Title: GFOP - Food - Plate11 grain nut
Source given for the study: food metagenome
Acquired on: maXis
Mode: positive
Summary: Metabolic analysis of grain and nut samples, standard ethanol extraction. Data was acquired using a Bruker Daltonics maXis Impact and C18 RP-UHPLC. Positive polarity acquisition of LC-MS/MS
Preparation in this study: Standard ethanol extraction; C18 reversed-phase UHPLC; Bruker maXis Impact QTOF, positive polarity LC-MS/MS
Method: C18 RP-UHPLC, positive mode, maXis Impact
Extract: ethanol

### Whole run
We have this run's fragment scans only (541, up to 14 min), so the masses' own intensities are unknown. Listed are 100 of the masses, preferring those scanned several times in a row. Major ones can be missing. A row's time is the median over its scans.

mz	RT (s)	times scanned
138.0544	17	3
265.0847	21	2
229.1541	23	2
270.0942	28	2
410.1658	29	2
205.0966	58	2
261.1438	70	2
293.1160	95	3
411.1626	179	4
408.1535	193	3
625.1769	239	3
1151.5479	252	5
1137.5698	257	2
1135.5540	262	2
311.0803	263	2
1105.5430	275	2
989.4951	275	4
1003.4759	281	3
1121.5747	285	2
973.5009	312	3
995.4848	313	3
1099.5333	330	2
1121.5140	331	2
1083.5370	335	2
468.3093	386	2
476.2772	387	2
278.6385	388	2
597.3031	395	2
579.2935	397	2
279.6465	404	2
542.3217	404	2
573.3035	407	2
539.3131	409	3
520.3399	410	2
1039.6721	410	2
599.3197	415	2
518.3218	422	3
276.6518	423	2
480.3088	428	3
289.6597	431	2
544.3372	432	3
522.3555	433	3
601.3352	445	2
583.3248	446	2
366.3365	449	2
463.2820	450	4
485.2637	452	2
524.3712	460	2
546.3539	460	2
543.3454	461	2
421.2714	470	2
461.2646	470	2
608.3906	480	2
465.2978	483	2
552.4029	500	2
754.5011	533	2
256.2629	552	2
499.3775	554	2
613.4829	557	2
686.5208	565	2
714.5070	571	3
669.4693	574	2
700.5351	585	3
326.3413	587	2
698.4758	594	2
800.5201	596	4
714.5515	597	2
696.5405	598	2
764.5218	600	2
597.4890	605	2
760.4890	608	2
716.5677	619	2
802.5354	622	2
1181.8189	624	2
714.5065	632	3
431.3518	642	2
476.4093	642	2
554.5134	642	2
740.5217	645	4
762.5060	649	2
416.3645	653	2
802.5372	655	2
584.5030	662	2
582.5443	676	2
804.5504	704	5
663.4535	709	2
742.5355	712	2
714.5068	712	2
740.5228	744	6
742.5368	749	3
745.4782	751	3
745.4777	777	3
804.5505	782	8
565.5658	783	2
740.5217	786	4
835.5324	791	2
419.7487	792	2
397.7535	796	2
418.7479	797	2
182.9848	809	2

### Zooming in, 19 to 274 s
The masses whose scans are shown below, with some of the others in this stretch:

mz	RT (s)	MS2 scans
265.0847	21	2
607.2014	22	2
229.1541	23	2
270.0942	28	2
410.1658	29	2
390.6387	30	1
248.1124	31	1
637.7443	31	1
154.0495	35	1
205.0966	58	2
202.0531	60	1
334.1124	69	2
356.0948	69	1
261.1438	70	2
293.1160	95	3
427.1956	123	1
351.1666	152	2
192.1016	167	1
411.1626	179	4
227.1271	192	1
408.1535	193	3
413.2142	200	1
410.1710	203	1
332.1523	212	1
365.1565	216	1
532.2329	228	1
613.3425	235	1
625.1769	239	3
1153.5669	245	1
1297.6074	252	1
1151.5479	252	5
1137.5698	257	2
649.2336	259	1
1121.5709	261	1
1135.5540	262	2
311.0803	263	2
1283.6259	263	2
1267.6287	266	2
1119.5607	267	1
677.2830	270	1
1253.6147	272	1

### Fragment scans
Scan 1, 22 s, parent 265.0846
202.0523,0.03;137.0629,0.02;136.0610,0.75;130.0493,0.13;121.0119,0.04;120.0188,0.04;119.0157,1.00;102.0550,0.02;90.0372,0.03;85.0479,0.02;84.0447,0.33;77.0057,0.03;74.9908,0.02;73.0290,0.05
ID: [M+H]+ of C9H16N2O5S, probably Glutamyl-S-methylcysteine, CSCC(NC(=O)CCC(N)C(=O)O)C(=O)O. (p = 0.71). Likely class: Carboxylic acids and derivatives.
Structure candidates for C9H16N2O5S [M+H]+, most likely first: Glutamyl-S-methylcysteine, CSCC(NC(=O)CCC(N)C(=O)O)C(=O)O: 71% | something else: 29%
Annotated peaks: 73.0290: C3H5O2+ | 84.0447: C4H6NO+ | 119.0157: C4H7O2S+ (piece *C(CSC)C(=O)O) | 130.0493: C5H8NO3+ (piece *C(=O)CCC(N)C(=O)O) | 136.0610: C4H10NO4+

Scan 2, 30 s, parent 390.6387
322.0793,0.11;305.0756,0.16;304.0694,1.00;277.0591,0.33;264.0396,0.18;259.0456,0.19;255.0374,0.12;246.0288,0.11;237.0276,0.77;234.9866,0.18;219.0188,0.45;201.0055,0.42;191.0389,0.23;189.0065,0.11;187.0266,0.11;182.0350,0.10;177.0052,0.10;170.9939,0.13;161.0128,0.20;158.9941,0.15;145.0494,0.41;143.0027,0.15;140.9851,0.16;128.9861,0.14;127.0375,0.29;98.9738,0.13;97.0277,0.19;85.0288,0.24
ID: By mass alone: 85.0288 C4H5O2+.

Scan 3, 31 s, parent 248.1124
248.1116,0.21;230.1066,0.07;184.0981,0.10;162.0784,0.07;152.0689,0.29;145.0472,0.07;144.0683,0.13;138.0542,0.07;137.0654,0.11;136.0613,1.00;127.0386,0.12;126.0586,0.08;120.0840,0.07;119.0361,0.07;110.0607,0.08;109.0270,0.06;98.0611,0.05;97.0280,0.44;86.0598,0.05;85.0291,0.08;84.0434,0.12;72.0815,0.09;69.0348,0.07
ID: Best ion formula, uncertain: C10H18NO6+. The call may need more than this one scan.

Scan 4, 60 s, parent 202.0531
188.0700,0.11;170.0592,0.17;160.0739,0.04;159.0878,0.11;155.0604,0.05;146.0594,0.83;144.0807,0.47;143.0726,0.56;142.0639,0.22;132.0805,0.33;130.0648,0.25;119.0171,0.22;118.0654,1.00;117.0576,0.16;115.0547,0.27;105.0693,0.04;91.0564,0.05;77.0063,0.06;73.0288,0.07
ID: By mass alone: 73.0288 C3H5O2+.

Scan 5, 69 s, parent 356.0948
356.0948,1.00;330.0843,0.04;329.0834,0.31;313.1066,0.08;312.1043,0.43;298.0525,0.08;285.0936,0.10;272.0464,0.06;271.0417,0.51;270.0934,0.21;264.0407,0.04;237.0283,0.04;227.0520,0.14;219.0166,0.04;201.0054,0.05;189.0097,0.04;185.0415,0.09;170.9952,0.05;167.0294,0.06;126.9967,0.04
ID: C13H19NNaO9+; most likely C13H19NO9 as [M+Na]+. No structure assigned. (p = 0.88).
Structure candidates for C13H19NO9 [M+Na]+, most likely first: CC(C)(C#N)OC1OC(COC(=O)CC(=O)O)C(O)C(O)C1O (in silico): 19% | something else: 81%
Annotated peaks: 185.0415: C6H10NaO5+ | 227.0520: C8H12NaO6+ | 270.0934: C10H17NNaO6+ (C3H2O3 lost) | 271.0417: C9H12NaO8+ (C4H7NO lost) | 285.0936: C11H18NaO7+ (C2HNO2 lost) | 298.0525: C10H13NNaO8+ (C3H6O lost) | 312.1043: C12H19NNaO7+ (CO2 lost) | 329.0834: C12H18NaO9+ (HCN lost) | 356.0948: C13H19NNaO9+ (precursor)

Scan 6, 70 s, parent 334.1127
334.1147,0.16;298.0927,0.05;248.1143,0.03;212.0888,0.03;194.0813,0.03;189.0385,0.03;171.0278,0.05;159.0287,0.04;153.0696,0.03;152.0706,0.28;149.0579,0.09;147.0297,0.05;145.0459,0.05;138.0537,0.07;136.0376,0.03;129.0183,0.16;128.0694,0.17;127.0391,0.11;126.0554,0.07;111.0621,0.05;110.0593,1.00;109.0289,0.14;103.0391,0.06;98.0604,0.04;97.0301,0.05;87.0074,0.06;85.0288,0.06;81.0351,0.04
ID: Elutes with scan 5, and together they fit one molecule, C13H19NO9, as [M+Na]+ there and [M+H]+ here. That would make the ion C13H20NO9+.
Annotated peaks: 85.0288: C4H5O2+ | 87.0074: C3H3O3+ | 103.0391: C4H7O3+ | 109.0289: C6H5O2+ | 110.0593: C6H8NO+ | 126.0554: C6H8NO2+ | 127.0391: C6H7O3+ | 128.0694: C6H10NO2+ | 129.0183: C5H5O4+ | 138.0537: C7H8NO2+ | 152.0706: C8H10NO2+ | 159.0287: C6H7O5+ | 171.0278: C7H7O5+ | 298.0927: C13H16NO7+ (2 H2O lost) | 334.1147: C13H20NO9+ (precursor)

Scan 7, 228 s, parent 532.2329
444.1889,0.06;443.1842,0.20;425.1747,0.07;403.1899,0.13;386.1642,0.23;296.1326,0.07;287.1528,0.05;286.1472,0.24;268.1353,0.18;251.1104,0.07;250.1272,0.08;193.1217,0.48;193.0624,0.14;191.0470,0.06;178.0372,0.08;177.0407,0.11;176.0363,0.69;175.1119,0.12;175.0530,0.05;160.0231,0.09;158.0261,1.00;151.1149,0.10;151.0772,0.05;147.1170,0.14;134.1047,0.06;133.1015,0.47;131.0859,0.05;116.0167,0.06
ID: Mass differences fit C5H7NO3 to 403.1899. By mass alone: 147.1170 C11H15+, 133.1015 C10H13+.

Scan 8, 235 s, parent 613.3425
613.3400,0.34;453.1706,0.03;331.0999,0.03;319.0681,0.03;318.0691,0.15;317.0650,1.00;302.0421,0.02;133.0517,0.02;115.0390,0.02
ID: Best ion formula, uncertain: C26H54NaO14+. Another ion of the same compound would help confirm this.

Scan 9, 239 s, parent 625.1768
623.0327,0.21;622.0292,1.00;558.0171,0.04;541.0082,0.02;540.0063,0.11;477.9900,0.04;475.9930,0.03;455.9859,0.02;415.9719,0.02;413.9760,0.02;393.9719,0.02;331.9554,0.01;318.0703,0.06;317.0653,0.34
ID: Composition C28H33O16+; not identified further. Some main peaks are unassigned, so the spectrum may be mixed.

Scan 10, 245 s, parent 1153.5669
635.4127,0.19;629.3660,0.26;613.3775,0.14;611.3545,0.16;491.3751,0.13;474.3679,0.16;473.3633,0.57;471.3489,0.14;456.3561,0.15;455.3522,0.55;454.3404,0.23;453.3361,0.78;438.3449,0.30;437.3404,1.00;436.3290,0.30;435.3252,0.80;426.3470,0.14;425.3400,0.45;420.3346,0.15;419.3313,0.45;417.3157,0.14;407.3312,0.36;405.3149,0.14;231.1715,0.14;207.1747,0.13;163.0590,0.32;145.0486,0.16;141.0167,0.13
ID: C54H89O26+; most likely C54H88O26 as [M+H]+. No structure assigned. (p = 0.86).
Annotated peaks: 145.0486: C6H9O4+ | 163.0590: C6H11O5+ | 207.1747: C14H23O+ | 405.3149: C29H41O+ | 407.3312: C29H43O+ | 417.3157: C30H41O+ | 419.3313: C30H43O+ | 425.3400: C29H45O2+ | 426.3470: C29H46O2+• | 435.3252: C30H43O2+ | 437.3404: C30H45O2+ | 453.3361: C30H45O3+ | 455.3522: C30H47O3+ | 473.3633: C30H49O4+ | 635.4127: C36H59O9+

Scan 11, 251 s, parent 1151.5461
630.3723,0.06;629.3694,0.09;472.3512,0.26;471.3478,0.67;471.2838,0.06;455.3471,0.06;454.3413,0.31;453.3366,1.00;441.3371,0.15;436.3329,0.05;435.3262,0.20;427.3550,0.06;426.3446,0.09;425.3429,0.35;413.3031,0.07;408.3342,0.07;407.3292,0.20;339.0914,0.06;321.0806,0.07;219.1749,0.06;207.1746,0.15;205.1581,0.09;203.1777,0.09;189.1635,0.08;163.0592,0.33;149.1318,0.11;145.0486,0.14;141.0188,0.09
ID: [M+H]+ of C54H86O26; a weak lead is CC1(C)CCC2(C(=O)OC3OC(CO)C(O)C(O)C3O)CCC3(C)C(=CCC4C5(C)CC(O)C(OC6OC(CO)C(O)C(O)C6OC6OC(CO)C(O)C(O)C6OC6OC(CO)C(O)C(O)C6O)C(C)(C(=O)O)C5CCC43C)C2C1 or something close to it. (p = 0.52). Likely class: Prenol lipids.
Annotated peaks: 141.0188: C6H5O4+ | 145.0486: C6H9O4+ | 149.1318: C11H17+ | 163.0592: C6H11O5+ | 189.1635: C14H21+ | 205.1581: C14H21O+ | 207.1746: C14H23O+ | 219.1749: C15H23O+ | 321.0806: C12H17O10+ | 339.0914: C12H19O11+ | 407.3292: C29H43O+ | 413.3031: C27H41O3+ | 427.3550: C29H47O2+ | 435.3262: C30H43O2+ | 441.3371: C29H45O3+ | 453.3366: C30H45O3+ | 471.3478: C30H47O4+

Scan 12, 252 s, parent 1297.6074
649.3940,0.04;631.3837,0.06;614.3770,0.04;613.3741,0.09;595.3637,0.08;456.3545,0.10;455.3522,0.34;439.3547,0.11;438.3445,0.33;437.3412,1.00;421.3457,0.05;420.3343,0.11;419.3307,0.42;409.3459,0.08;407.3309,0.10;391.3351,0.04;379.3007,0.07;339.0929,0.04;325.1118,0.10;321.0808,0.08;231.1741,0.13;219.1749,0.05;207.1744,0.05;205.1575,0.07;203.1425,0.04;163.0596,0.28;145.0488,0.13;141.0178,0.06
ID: [M+H]+ of C60H96O30; a weak lead is Ladyginoside D, CC1(C)CCC2(C(=O)OC3OC(COC4OC(CO)C(OC5OC(CO)C(O)C(O)C5O)C(O)C4O)C(O)C(O)C3O)CCC3(C)C(=CCC4C5(C)CCC(OC6OC(C(=O)O)C(OC7OC(CO)C(O)C(O)C7O)C(O)C6O)C(C)(CO)C5CCC43C)C2C1 or something close to it. (p = 0.51).
Annotated peaks: 141.0178: C6H5O4+ | 145.0488: C6H9O4+ | 163.0596: C6H11O5+ | 203.1425: C14H19O+ | 205.1575: C14H21O+ | 207.1744: C14H23O+ | 219.1749: C15H23O+ | 231.1741: C16H23O+ | 321.0808: C12H17O10+ | 325.1118: C12H21O10+ | 339.0929: C12H19O11+ | 379.3007: C27H39O+ | 391.3351: C29H43+ | 407.3309: C29H43O+ | 409.3459: C29H45O+ | 419.3307: C30H43O+ | 421.3457: C30H45O+ | 437.3412: C30H45O2+ | 439.3547: C30H47O2+ | 455.3522: C30H47O3+

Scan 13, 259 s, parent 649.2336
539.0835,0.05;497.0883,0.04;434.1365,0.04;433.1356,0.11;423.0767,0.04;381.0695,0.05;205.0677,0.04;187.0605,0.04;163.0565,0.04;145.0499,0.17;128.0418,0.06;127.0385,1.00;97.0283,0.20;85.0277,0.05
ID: Best ion formula, uncertain: C28H41O17+. (p = 0.51).
Annotated peaks: 85.0277: C4H5O2+ | 97.0283: C5H5O2+ | 127.0385: C6H7O3+ | 145.0499: C6H9O4+ | 187.0605: C8H11O5+ | 423.0767: C15H19O14+

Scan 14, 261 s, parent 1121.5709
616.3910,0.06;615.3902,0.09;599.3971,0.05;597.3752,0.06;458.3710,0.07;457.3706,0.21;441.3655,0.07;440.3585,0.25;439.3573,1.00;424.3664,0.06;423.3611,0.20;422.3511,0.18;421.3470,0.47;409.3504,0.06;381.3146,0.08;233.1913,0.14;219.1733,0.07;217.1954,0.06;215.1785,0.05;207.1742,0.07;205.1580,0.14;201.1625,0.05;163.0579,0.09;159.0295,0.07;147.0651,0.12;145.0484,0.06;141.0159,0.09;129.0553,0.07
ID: [M+H]+ of C54H88O24; a weak lead is CC1OC(OC2C(OC3C(OC4CCC5(C)C(CCC6(C)C5CC=C5C7CC(C)(C)C(O)C(OC8OC(CO)C(O)C(O)C8O)C7(C)CCC56C)C4(C)CO)OC(C(=O)O)C(O)C3O)OC(CO)C(O)C2O)C(O)C(O)C1O or something close to it. (p = 0.52). Likely class: Prenol lipids.
Annotated peaks: 129.0553: C6H9O3+ | 145.0484: C6H9O4+ | 147.0651: C6H11O4+ | 201.1625: C15H21+ | 205.1580: C14H21O+ | 207.1742: C14H23O+ | 215.1785: C16H23+ | 217.1954: C16H25+ | 219.1733: C15H23O+ | 381.3146: C27H41O+ | 421.3470: C30H45O+ | 423.3611: C30H47O+ | 439.3573: C30H47O2+

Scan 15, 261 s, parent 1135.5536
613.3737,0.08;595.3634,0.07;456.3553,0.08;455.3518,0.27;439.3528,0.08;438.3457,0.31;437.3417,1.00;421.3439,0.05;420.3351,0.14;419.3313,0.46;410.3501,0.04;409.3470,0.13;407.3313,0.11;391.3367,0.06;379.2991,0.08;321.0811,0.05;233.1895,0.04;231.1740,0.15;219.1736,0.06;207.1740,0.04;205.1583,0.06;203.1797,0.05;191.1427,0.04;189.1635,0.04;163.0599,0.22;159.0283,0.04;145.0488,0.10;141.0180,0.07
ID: C54H87O25+; most likely C54H86O25 as [M+H]+. No structure assigned. (p = 0.90).
Annotated peaks: 141.0180: C6H5O4+ | 145.0488: C6H9O4+ | 159.0283: C6H7O5+ | 163.0599: C6H11O5+ | 189.1635: C14H21+ | 203.1797: C15H23+ | 205.1583: C14H21O+ | 207.1740: C14H23O+ | 219.1736: C15H23O+ | 231.1740: C16H23O+ | 321.0811: C12H17O10+ | 379.2991: C27H39O+ | 391.3367: C29H43+ | 407.3313: C29H43O+ | 409.3470: C29H45O+ | 419.3313: C30H43O+ | 421.3439: C30H45O+ | 437.3417: C30H45O2+ | 455.3518: C30H47O3+

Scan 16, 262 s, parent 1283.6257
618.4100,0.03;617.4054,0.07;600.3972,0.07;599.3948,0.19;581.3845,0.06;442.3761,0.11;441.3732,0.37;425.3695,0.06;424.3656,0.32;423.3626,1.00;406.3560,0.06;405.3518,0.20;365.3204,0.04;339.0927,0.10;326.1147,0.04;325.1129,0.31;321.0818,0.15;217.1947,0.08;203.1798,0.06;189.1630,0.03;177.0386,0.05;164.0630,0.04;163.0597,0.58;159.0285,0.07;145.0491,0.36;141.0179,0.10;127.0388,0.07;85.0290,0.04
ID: Composition C60H99O29+; not identified further. (p = 0.99). Likely class: Prenol lipids.
Annotated peaks: 85.0290: C4H5O2+ | 127.0388: C6H7O3+ | 141.0179: C6H5O4+ | 145.0491: C6H9O4+ | 159.0285: C6H7O5+ | 163.0597: C6H11O5+ | 177.0386: C6H9O6+ | 203.1798: C15H23+ | 217.1947: C16H25+ | 321.0818: C12H17O10+ | 325.1129: C12H21O10+ | 339.0927: C12H19O11+ | 405.3518: C30H45+ | 423.3626: C30H47O+ | 441.3732: C30H49O2+

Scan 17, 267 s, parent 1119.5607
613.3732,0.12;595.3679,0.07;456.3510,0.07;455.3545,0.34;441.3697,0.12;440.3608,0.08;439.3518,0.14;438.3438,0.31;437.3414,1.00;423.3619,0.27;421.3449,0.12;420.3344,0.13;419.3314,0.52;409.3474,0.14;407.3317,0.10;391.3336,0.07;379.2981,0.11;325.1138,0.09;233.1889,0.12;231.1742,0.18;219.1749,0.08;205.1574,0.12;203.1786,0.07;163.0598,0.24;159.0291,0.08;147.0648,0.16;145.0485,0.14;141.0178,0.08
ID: C54H87O24+; most likely C54H86O24 as [M+H]+. No structure assigned. (p = 0.88). Likely class: Prenol lipids.
Structure candidates for C54H86O24 [M+H]+, most likely first: CC1OC(OC2C(OC3C(OC4CCC5(C)C(CCC6(C)C5CC=C5C7CC(C)(COC8OC(CO)C(O)C(O)C8O)CC(=O)C7(C)CCC56C)C4(C)CO)OC(C(=O)O)C(O)C3O)OC(CO)C(O)C2O)C(O)C(O)C1O: 18% | something else: 82%
Annotated peaks: 141.0178: C6H5O4+ | 145.0485: C6H9O4+ | 147.0648: C6H11O4+ | 159.0291: C6H7O5+ | 163.0598: C6H11O5+ | 203.1786: C15H23+ | 205.1574: C14H21O+ | 219.1749: C15H23O+ | 231.1742: C16H23O+ | 233.1889: C16H25O+ | 325.1138: C12H21O10+ | 379.2981: C27H39O+ | 391.3336: C29H43+ | 407.3317: C29H43O+ | 409.3474: C29H45O+ | 419.3314: C30H43O+ | 421.3449: C30H45O+ | 423.3619: C30H47O+ | 437.3414: C30H45O2+ | 441.3697: C30H49O2+

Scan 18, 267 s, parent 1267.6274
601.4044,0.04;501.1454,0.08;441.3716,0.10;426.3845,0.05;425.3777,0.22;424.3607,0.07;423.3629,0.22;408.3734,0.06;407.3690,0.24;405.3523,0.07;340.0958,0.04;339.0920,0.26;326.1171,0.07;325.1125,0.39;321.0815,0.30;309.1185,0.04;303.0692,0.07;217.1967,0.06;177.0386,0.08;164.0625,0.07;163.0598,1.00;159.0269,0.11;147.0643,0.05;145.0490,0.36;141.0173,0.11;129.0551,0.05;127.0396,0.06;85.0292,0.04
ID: [M+H]+ of C60H98O28; a weak lead is CC1(C)CCC2(C(=O)OC3OC(CO)C(O)C(O)C3O)CCC3(C)C(=CCC4C5(C)CCC(OC6OC(CO)C(O)C(OC7OC(CO)C(O)C(O)C7O)C6OC6OC(CO)C(O)C(O)C6OC6OC(CO)C(O)C(O)C6O)C(C)(C)C5CCC43C)C2C1 or something close to it. (p = 0.52). Likely class: Prenol lipids.
Annotated peaks: 127.0396: C6H7O3+ | 129.0551: C6H9O3+ | 141.0173: C6H5O4+ | 145.0490: C6H9O4+ | 147.0643: C6H11O4+ | 163.0598: C6H11O5+ | 177.0386: C6H9O6+ | 303.0692: C12H15O9+ | 321.0815: C12H17O10+ | 325.1125: C12H21O10+ | 339.0920: C12H19O11+ | 405.3523: C30H45+ | 423.3629: C30H47O+ | 425.3777: C30H49O+ | 441.3716: C30H49O2+

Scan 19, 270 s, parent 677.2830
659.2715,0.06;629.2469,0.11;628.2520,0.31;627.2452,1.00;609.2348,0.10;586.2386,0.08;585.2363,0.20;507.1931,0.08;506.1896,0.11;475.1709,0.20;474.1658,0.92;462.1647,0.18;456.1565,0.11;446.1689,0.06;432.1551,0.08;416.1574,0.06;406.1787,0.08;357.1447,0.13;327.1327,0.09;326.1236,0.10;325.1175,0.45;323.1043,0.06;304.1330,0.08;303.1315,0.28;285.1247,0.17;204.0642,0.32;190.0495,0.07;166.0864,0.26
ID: C35H41N4O10+; most likely C35H40N4O10 as [M+H]+. No structure assigned. (p = 0.99). Likely class: Tetrapyrroles and derivatives.
Structure candidates for C35H40N4O10 [M+H]+, most likely first: Ep-PxB-3, COC(=O)C1C(=O)c2c([nH]c(Cc3[nH]c(C=O)c(C)c3CCO)c2C)C1c1[nH]c(C=C2NC(=O)C(C(O)CO)=C2C)c(C)c1CCC(=O)O (in silico): 11% | something else: 89%
Annotated peaks: 166.0864: C9H12NO2+ | 190.0495: C10H8NO3+ | 204.0642: C11H10NO3+ | 285.1247: C19H15N3+• | 303.1315: C13H21NO7+• | 325.1175: C18H17N2O4+ | 327.1327: C18H19N2O4+ | 357.1447: C19H21N2O5+ | 406.1787: C28H24NO2+ | 432.1551: C24H22N3O5+ | 446.1689: C25H24N3O5+ | 462.1647: C25H24N3O6+ | 474.1658: C26H24N3O6+ | 506.1896: C27H28N3O7+ | 585.2363: C34H35NO8+• | 609.2348: C34H33N4O7+ | 627.2452: C34H35N4O8+ | 628.2520: C34H36N4O8+• | 659.2715: C35H39N4O9+ (H2O lost)

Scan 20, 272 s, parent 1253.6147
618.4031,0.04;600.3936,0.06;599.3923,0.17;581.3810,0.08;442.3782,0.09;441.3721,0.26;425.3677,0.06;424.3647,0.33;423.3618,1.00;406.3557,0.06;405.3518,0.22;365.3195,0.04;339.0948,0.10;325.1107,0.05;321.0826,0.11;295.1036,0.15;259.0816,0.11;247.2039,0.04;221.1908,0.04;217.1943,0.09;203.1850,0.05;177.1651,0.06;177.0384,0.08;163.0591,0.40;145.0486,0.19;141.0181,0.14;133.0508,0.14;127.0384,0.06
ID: [M+H]+ of C59H96O28; a weak lead is CC1(C)CC(OC2OCC(O)C(O)C2OC2OC(CO)C(O)C(O)C2O)C2(C)CCC3(C)C(=CCC4C5(C)CCC(OC6OC(C(=O)O)C(O)C(O)C6OC6OC(CO)C(O)C(O)C6OC6OC(CO)C(O)C(O)C6O)C(C)(CO)C5CCC43C)C2C1 or something close to it. (p = 0.51).
Annotated peaks: 127.0384: C6H7O3+ | 141.0181: C6H5O4+ | 145.0486: C6H9O4+ | 163.0591: C6H11O5+ | 177.0384: C6H9O6+ | 217.1943: C16H25+ | 247.2039: C17H27O+ | 259.0816: C11H15O7+ | 325.1107: C12H21O10+ | 405.3518: C30H45+ | 423.3618: C30H47O+ | 441.3721: C30H49O2+

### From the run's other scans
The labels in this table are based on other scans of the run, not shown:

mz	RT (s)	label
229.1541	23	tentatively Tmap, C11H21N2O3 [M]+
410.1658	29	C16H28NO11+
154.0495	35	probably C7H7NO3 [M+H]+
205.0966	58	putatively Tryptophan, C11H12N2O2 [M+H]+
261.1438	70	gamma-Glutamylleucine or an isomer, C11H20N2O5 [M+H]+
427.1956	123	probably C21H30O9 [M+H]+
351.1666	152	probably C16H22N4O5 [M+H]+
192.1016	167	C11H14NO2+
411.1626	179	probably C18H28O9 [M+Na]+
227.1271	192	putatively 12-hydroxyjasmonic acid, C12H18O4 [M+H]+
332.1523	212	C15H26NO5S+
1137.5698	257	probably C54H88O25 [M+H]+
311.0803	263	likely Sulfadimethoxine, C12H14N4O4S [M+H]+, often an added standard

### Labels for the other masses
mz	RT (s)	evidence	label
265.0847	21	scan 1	likely Glutamyl-S-methylcysteine, C9H16N2O5S [M+H]+
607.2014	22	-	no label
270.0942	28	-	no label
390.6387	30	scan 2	no label
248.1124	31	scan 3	tentatively C10H18NO6+
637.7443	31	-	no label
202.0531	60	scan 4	no label
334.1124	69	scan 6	probably C13H19NO9 [M+H]+
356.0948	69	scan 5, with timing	probably [M+Na]+ of the molecule that gives 334.1124 (C13H19NO9)
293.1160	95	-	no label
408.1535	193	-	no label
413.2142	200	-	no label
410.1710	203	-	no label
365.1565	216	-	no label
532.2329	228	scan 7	no label
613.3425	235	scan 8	tentatively C26H54NaO14+
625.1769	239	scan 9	probably C28H33O16+ (the spectrum may be mixed)
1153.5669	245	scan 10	probably C54H88O26 [M+H]+
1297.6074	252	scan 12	tentatively Ladyginoside D or an isomer, C60H96O30 [M+H]+
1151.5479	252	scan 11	tentatively CC1(C)CCC2(C(=O)OC3OC(CO)C(O)C(O)C3O)CCC3(C)C(=CCC4C5(C)CC(O)C(OC6OC(CO)C(O)C(O)C6OC6OC(CO)C(O)C(O)C6OC6OC(CO)C(O)C(O)C6O)C(C)(C(=O)O)C5CCC43C)C2C1 or an isomer, C54H86O26 [M+H]+
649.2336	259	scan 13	tentatively C28H41O17+
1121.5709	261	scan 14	tentatively CC1OC(OC2C(OC3C(OC4CCC5(C)C(CCC6(C)C5CC=C5C7CC(C)(C)C(O)C(OC8OC(CO)C(O)C(O)C8O)C7(C)CCC56C)C4(C)CO)OC(C(=O)O)C(O)C3O)OC(CO)C(O)C2O)C(O)C(O)C1O or an isomer, C54H88O24 [M+H]+
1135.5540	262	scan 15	probably C54H86O25 [M+H]+
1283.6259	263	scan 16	C60H99O29+
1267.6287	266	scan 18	tentatively CC1(C)CCC2(C(=O)OC3OC(CO)C(O)C(O)C3O)CCC3(C)C(=CCC4C5(C)CCC(OC6OC(CO)C(O)C(OC7OC(CO)C(O)C(O)C7O)C6OC6OC(CO)C(O)C(O)C6OC6OC(CO)C(O)C(O)C6O)C(C)(C)C5CCC43C)C2C1 or an isomer, C60H98O28 [M+H]+
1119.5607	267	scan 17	probably C54H86O24 [M+H]+
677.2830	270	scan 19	probably C35H40N4O10 [M+H]+
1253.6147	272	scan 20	tentatively CC1(C)CC(OC2OCC(O)C(O)C2OC2OC(CO)C(O)C(O)C2O)C2(C)CCC3(C)C(=CCC4C5(C)CCC(OC6OC(C(=O)O)C(O)C(O)C6OC6OC(CO)C(O)C(O)C6OC6OC(CO)C(O)C(O)C6O)C(C)(CO)C5CCC43C)C2C1 or an isomer, C59H96O28 [M+H]+

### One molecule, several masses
- At 69 s, 2 masses probably come from one molecule, C13H19NO9: 334.1124 [M+H]+ and 356.0948 [M+Na]+.